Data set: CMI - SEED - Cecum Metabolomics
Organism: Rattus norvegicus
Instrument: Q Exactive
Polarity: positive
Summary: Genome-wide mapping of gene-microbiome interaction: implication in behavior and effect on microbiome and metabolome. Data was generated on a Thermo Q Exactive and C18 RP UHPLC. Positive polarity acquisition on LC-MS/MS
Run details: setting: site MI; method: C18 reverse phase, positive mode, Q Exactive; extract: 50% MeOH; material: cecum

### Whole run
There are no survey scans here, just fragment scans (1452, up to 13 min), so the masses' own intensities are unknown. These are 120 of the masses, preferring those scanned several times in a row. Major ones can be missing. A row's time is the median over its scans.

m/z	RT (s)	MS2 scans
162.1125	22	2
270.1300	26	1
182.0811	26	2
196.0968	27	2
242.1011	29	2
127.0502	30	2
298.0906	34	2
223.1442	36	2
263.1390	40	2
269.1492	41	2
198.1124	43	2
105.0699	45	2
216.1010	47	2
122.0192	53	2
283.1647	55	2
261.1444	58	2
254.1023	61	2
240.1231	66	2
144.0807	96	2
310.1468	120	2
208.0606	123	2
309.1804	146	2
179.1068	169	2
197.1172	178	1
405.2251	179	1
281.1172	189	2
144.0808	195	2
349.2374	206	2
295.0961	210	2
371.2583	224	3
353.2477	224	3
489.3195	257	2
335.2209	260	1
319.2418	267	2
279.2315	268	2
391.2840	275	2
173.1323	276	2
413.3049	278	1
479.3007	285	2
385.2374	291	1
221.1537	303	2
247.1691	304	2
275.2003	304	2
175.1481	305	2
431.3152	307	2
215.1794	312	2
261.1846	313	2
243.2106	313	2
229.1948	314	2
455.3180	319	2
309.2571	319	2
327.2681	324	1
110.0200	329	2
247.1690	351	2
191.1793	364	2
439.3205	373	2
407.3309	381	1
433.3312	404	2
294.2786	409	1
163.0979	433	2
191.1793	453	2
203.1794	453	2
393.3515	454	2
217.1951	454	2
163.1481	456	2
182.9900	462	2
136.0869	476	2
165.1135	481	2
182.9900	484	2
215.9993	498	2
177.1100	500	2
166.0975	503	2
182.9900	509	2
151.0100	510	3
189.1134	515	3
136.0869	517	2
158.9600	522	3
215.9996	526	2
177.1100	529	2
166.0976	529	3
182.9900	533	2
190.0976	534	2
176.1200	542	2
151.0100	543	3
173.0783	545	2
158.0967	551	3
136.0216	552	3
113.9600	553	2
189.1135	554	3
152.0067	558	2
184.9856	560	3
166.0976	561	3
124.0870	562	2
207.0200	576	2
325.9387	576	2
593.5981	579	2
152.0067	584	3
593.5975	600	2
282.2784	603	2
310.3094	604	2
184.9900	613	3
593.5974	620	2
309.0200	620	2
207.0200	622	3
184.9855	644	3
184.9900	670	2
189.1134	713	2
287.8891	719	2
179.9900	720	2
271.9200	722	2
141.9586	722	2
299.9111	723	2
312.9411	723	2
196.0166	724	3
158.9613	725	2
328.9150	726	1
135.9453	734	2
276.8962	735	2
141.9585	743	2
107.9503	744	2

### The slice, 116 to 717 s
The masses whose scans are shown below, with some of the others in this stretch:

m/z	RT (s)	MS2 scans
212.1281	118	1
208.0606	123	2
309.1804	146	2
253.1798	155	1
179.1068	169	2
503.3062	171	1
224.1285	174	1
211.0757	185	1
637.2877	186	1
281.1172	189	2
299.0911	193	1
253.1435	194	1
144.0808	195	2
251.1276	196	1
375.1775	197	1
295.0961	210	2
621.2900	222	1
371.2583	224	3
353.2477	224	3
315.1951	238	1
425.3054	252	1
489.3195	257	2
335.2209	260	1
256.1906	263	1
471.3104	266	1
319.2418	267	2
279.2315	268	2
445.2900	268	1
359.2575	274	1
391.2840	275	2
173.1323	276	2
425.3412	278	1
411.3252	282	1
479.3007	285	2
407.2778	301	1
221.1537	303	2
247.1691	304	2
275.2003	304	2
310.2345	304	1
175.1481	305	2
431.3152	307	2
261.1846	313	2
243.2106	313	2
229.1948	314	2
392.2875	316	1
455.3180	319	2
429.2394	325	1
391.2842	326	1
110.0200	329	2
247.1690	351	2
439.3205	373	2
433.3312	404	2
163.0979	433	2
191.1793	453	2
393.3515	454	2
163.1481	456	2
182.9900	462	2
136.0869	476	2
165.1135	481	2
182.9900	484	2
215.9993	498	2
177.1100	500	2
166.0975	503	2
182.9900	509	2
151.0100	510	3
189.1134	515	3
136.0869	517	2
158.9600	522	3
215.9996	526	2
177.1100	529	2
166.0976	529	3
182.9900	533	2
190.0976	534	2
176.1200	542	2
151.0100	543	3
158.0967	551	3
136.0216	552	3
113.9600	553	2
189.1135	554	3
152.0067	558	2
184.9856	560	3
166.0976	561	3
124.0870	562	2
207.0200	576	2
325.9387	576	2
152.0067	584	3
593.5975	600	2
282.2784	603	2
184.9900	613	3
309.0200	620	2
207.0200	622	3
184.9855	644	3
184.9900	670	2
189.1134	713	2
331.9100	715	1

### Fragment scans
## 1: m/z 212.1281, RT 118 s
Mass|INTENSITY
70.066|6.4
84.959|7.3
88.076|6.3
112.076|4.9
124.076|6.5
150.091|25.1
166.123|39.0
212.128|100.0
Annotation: Composition C11H18NO3+; not identified further. Estimated probability 1.00.
Candidates for C11H17NO3 [M+H]+, with the chance of each:
- 3-methyl-2-(pent-4-ynoylamino)pentanoic acid, C#CCCC(=O)NC(C(=O)O)C(C)CC (7%)
- 4-methyl-2-(pent-4-ynoylamino)pentanoic acid, C#CCCC(=O)NC(CC(C)C)C(=O)O (6%)
- C#CCCCC(=O)NC(C(=O)O)C(C)C (in silico) (4%)
- none of these (83%)

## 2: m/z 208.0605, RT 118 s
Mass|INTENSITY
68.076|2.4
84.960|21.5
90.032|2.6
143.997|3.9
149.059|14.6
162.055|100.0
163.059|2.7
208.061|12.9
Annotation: C10H10NO4+; most likely C10H9NO4 as [M+H]+. No structure assigned. Estimated probability 0.91.

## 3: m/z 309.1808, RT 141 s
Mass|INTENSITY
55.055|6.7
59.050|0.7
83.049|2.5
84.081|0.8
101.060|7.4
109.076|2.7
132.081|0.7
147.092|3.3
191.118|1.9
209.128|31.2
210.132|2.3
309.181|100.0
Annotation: Best ion formula, uncertain: C16H25N2O4+. Estimated probability 0.58.

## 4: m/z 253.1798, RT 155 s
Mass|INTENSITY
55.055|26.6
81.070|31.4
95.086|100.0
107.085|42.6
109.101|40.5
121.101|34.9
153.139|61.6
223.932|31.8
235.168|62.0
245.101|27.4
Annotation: Assigned product ions: 109.101 C8H13+, 107.085 C8H11+, 95.086 C7H11+. Composition C15H25O3+; not identified further. Estimated probability 0.99.
Candidates for C15H24O3 [M+H]+, with the chance of each:
- CC(C)C12C=C3C(C)(O)CCC3(OO1)C(C)CC2 (12%)
- Phytuberol, CC(C)(O)C1CCC2(C)COC3(C)C=COC23C1 (5%)
- none of these (83%)

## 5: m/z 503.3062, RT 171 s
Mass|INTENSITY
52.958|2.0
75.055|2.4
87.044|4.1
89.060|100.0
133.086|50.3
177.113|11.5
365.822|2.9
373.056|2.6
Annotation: [M+H]+ of C22H46O12: undecaethylene glycol, OCCOCCOCCOCCOCCOCCOCCOCCOCCOCCOCCO. Estimated probability 0.94. Class: Organooxygen compounds.
Candidates for C22H46O12 [M+H]+, with the chance of each:
- undecaethylene glycol, OCCOCCOCCOCCOCCOCCOCCOCCOCCOCCOCCO (94%)
- none of these (6%)

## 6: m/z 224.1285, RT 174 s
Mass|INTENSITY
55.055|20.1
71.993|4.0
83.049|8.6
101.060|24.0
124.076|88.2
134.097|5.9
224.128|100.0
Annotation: Composition C12H18NO3+; not identified further. Estimated probability 1.00.

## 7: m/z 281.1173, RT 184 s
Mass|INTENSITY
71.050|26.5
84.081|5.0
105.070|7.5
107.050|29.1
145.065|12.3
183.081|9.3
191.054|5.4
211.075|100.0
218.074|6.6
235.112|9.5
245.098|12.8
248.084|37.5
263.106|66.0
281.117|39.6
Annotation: Composition C18H17O3+; not identified further. Estimated probability 1.00.

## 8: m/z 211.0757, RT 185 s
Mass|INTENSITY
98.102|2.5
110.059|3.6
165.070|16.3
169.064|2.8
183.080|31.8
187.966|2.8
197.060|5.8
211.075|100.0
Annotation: Composition C14H11O2+; not identified further. Estimated probability 0.94.

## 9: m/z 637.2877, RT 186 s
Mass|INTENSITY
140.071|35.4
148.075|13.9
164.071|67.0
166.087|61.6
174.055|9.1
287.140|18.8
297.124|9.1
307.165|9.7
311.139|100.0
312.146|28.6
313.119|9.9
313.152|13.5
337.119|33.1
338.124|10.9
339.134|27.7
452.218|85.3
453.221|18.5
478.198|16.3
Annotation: C33H41N4O9+; most likely C33H40N4O9 as [M+H]+. No structure assigned. Estimated probability 0.90.
Candidates for C33H40N4O9 [M+H]+, with the chance of each:
- CC1=C(CCC(=O)O)C(=Cc2[nH]c(CC3NC(=O)C(C(O)CO)=C3C)c(C)c2CCC(=O)O)N=C1C=C1NC(=O)C(C)=C1CCO (in silico) (6%)
- Cc1c(C=O)[nH]c(Cc2[nH]c3c(c2C)C(=O)C(C(=O)O)C3c2[nH]c(CC3NC(=O)C(CO)C3C)c(C)c2CCC(=O)O)c1CCO (in silico) (4%)
- none of these (90%)

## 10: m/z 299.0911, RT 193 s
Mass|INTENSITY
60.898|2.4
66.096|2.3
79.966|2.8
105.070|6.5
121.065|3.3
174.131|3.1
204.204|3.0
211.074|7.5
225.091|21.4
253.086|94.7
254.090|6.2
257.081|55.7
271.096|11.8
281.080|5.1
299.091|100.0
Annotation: Composition C17H15O5+; not identified further. Estimated probability 1.00.

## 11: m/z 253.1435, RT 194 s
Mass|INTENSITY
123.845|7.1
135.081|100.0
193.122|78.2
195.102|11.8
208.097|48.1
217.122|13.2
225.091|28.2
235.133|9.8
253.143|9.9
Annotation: C14H21O4+; most likely C14H20O4 as [M+H]+. No structure assigned. Estimated probability 0.91.

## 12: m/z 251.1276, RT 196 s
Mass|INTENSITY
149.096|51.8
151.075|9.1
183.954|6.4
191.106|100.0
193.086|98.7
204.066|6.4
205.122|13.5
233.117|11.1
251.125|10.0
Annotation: C14H19O4+; most likely C14H18O4 as [M+H]+. No structure assigned. Estimated probability 0.95.

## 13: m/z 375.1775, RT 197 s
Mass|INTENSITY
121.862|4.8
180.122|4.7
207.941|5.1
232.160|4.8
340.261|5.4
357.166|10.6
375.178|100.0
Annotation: Precursor loses H2O to 357.166. Best ion formula, uncertain: C19H28NaO6+.

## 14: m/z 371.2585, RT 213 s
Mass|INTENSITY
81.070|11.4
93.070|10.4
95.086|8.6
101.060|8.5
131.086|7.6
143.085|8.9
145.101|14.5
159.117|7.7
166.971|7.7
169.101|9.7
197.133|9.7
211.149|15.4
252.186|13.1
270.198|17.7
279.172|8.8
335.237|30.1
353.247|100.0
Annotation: Fragment formulas: 353.247 C24H33O2+, 335.237 C24H31O+. Composition C24H35O3+; not identified further. Estimated probability 0.99. Class: Steroids and steroid derivatives.

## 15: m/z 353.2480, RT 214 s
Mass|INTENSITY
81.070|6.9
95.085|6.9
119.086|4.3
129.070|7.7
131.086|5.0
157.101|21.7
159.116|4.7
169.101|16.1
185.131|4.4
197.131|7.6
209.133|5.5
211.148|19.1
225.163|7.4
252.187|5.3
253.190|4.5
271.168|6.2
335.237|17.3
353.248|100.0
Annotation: Composition C24H33O2+; not identified further. Estimated probability 0.99. Class: Steroids and steroid derivatives.

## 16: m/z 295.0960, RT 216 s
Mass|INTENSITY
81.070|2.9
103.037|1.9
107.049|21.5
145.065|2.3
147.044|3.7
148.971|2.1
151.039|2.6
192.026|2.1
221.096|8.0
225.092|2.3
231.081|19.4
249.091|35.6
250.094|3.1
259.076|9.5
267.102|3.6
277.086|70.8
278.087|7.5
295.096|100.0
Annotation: Composition C18H15O4+; not identified further. Estimated probability 0.99.

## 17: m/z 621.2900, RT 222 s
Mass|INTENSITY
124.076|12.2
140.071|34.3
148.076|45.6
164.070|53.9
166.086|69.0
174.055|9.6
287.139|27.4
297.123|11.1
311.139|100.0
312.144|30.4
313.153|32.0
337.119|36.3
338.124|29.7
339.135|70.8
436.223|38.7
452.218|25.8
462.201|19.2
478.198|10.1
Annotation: C33H41N4O8+; most likely C33H40N4O8 as [M+H]+. No structure assigned. Estimated probability 0.96. Class: Tetrapyrroles and derivatives.

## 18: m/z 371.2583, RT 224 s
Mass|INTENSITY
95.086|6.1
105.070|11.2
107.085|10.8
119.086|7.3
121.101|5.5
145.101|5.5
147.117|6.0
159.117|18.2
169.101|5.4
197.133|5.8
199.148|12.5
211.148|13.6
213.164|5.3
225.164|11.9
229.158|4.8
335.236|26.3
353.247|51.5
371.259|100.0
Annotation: Fragment formulas: 353.247 C24H33O2+, 335.236 C24H31O+. Composition C24H35O3+; not identified further. Estimated probability 1.00. Class: Steroids and steroid derivatives.

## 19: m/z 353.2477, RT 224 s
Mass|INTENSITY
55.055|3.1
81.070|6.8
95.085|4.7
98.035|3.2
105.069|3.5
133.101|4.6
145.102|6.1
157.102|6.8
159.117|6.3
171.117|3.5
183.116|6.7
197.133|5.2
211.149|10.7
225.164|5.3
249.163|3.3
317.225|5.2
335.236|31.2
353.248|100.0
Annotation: Composition C24H33O2+; not identified further. Estimated probability 0.96. Class: Steroids and steroid derivatives.

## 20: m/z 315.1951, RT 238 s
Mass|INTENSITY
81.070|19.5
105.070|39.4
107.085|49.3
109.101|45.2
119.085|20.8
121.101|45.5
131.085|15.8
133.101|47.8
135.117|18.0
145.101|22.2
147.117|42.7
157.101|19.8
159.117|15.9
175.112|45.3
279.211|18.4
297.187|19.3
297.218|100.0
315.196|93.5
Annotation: Composition C20H27O3+; not identified further. Estimated probability 1.00.

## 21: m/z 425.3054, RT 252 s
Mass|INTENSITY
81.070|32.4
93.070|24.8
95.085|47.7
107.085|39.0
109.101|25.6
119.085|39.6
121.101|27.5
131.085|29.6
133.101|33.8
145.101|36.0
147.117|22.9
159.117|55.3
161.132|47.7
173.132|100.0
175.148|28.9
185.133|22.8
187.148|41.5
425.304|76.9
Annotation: Fragments: 187.148 C14H19+, 173.132 C13H17+, 161.132 C12H17+, 159.117 C12H15+, 119.085 C9H11+, 95.085 C7H11+. Composition C28H41O3+; not identified further. Estimated probability 1.00.

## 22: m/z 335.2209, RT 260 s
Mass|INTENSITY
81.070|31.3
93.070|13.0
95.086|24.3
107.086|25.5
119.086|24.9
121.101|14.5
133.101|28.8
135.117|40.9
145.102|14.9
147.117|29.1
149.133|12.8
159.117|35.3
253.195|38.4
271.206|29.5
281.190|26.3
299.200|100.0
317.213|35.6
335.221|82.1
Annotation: C20H31O4+; most likely C20H30O4 as [M+H]+. No structure assigned. Estimated probability 0.91.

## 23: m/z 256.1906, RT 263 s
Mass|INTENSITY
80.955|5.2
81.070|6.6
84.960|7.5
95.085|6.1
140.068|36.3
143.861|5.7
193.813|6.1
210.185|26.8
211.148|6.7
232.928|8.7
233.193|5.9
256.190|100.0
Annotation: Precursor loses CH2O2 to 210.185. Best ion formula, uncertain: C14H26NO3+.

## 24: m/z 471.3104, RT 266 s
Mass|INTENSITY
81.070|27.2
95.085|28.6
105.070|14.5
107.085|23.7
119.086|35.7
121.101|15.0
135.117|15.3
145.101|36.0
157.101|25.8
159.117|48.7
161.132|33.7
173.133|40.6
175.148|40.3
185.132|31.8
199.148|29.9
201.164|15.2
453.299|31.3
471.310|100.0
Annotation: Composition C29H43O5+; not identified further. Estimated probability 0.94.

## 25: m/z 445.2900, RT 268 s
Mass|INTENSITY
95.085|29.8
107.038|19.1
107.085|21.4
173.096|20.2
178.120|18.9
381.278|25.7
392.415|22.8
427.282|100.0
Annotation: Fragments with one fitting formula: 107.085 C8H11+, 95.085 C7H11+. Formula: undetermined. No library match.

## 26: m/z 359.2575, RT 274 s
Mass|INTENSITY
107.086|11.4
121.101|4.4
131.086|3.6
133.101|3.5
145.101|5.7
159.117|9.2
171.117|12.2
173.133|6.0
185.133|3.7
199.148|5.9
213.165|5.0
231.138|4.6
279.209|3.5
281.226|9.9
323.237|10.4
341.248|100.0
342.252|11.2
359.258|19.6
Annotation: Fragments: 341.248 C23H33O2+, 171.117 C13H15+, 107.086 C8H11+. Composition C23H35O3+; not identified further. Estimated probability 1.00. Class: Steroids and steroid derivatives.

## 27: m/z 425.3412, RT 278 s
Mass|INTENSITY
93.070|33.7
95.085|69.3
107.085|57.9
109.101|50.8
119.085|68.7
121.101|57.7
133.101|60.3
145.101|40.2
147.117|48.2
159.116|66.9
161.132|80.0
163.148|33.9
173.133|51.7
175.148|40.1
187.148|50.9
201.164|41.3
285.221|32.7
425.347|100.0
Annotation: Fragments: 161.132 C12H17+, 95.085 C7H11+. Level 3: related to the [M+H-H2O]+ ion of 24-oxocholesterol (LMST01010133), CC(C)C(=O)CCC(C)C1CCC2C3CC=C4CC(O)CCC4(C)C3CCC12C, with +C2H2O (+42.0106 Da). Ion formula C29H45O2+. The scaffold is a hypothesis.

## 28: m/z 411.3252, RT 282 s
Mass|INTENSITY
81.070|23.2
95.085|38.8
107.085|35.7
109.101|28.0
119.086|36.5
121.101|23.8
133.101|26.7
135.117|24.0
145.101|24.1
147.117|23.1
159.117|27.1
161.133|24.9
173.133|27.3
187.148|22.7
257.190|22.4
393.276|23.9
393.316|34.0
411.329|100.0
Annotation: Precursor loses H2O to 393.316. Fragments with one fitting formula: 173.133 C13H17+, 119.086 C9H11+, 109.101 C8H13+, 107.085 C8H11+, 95.085 C7H11+. Formula: undetermined. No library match.

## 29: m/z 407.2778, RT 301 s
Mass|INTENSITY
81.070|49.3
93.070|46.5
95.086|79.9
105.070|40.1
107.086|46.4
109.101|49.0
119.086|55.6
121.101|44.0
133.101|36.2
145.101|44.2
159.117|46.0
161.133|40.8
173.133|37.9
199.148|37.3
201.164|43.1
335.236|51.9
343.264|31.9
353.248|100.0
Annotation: Assigned product ions: 353.248 C24H33O2+, 119.086 C9H11+, 95.086 C7H11+. C24H38O5, [M+H]+: 3-alpha-7-beta-12-keto or an isomer (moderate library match). C12(C)C(=O)CC3C(C(O)CC4CC(O)CCC43C)C1CCC2C(C)CCC(=O)O The isomer CC(CCC(=O)O)C1CCC2C3C(=O)C(O)C4CC(O)CCC4(C)C3CCC12C fits about as well. Class: Steroids and steroid derivatives.

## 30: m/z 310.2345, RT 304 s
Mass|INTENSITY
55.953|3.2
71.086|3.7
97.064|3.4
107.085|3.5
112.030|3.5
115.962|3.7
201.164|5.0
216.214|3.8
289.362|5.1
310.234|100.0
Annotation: Composition C16H33NNaO3+; not identified further. Another ion of the same compound would help confirm this.

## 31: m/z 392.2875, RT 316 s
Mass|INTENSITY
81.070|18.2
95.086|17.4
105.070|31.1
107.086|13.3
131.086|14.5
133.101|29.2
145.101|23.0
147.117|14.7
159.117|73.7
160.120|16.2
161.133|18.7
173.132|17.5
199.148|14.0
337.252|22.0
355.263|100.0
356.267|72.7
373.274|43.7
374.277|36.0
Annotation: Precursor loses H2O to 374.277, 2 H2O to 356.267. C24H39O4+; most likely C24H38O4 as [M+H]+. No structure assigned. Estimated probability 0.76. Class: Steroids and steroid derivatives. What was isolated is the M+1 isotope of that ion.

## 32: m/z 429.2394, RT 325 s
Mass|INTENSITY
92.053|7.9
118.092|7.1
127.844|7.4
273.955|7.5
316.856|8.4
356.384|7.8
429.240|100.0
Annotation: Composition C24H38KO4+; not identified further. Another ion of the same compound would help confirm this.

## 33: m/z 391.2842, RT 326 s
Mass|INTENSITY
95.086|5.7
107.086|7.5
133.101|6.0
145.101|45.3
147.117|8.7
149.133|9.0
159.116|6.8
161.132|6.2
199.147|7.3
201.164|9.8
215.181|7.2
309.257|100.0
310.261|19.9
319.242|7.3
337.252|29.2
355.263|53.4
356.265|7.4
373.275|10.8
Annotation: Level 3: C24H38O4 | [M+H]+ | 12-Ketolithocholic acid or isomer | C1CC(C(C)CCC(=O)O)C2(C)C(=O)CC3C(CCC4CC(O)CCC43C)C12. (Steroids and steroid derivatives)

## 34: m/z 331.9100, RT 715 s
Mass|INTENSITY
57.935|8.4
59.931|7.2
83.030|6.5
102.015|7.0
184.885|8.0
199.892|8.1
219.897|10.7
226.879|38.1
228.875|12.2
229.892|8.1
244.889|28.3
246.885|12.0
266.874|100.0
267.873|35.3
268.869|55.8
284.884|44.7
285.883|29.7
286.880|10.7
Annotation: Reads as inorganic or metal-containing ion. Estimated probability 0.80.

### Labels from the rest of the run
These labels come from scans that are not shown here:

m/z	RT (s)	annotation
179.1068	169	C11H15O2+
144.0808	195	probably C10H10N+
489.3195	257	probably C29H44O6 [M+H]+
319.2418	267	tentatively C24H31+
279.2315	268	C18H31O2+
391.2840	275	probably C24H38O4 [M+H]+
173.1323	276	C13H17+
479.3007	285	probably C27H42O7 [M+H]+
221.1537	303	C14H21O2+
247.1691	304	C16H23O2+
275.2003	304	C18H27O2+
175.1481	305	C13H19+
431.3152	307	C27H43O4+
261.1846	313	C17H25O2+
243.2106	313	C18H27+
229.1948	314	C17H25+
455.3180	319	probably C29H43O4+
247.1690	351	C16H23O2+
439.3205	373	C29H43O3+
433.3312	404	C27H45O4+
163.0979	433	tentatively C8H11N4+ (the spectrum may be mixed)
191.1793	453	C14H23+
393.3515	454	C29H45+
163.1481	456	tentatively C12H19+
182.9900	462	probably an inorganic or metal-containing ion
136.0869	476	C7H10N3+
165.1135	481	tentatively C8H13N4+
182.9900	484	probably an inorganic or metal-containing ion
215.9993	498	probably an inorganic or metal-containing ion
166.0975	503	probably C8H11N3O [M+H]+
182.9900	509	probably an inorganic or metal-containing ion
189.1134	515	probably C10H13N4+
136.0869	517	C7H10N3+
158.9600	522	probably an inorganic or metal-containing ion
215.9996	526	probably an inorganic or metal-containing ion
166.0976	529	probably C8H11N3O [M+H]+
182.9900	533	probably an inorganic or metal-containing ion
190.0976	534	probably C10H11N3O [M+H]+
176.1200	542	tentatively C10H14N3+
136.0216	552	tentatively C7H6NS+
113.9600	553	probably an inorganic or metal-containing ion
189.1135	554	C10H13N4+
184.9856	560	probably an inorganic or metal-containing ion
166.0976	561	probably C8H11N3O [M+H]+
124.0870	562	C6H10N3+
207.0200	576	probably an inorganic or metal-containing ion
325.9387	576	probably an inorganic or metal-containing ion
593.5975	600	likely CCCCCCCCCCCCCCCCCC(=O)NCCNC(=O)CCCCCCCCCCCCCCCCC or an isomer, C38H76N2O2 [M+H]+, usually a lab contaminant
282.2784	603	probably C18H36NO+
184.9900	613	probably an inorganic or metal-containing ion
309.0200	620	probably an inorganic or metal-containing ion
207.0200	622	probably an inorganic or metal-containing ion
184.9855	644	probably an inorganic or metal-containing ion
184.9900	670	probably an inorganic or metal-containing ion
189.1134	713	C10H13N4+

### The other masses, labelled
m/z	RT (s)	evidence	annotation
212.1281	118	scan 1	C11H18NO3+
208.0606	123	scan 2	probably C10H9NO4 [M+H]+
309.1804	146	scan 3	tentatively C16H25N2O4+
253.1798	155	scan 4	C15H25O3+
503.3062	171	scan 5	undecaethylene glycol, C22H46O12 [M+H]+, usually a lab contaminant
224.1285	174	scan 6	C12H18NO3+
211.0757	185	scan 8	C14H11O2+
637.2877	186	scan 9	probably C33H40N4O9 [M+H]+
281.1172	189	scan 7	C18H17O3+
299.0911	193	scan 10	C17H15O5+
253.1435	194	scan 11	probably C14H20O4 [M+H]+
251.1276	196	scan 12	probably C14H18O4 [M+H]+
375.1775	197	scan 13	tentatively C19H28NaO6+
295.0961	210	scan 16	C18H15O4+
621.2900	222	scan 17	probably C33H40N4O8 [M+H]+
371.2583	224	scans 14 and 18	C24H35O3+
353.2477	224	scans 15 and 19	C24H33O2+
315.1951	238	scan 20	C20H27O3+
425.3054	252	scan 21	C28H41O3+
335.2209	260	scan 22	probably C20H30O4 [M+H]+
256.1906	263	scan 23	tentatively C14H26NO3+
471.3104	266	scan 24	C29H43O5+
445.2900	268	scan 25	unknown
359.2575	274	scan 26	C23H35O3+
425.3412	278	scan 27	C29H45O2+
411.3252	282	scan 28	unknown
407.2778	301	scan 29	tentatively 3-alpha-7-beta-12-keto or an isomer, C24H38O5 [M+H]+
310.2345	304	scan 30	probably C16H33NNaO3+
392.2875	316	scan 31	perhaps an isotope peak of C24H39O4+
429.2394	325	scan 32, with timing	probably [M+K]+ of the molecule that gives 391.2842 (tentatively 12-Ketolithocholic acid or an isomer)
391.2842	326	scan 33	tentatively 12-Ketolithocholic acid or an isomer, C24H38O4 [M+H]+
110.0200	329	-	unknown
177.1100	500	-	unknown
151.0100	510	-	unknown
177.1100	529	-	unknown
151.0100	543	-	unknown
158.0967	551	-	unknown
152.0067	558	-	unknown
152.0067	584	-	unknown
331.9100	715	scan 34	probably an inorganic or metal-containing ion

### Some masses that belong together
- At 326 s, 2 masses probably come from one molecule, tentatively 12-Ketolithocholic acid or an isomer (C24H38O4): 391.2842 [M+H]+ and 429.2394 [M+K]+.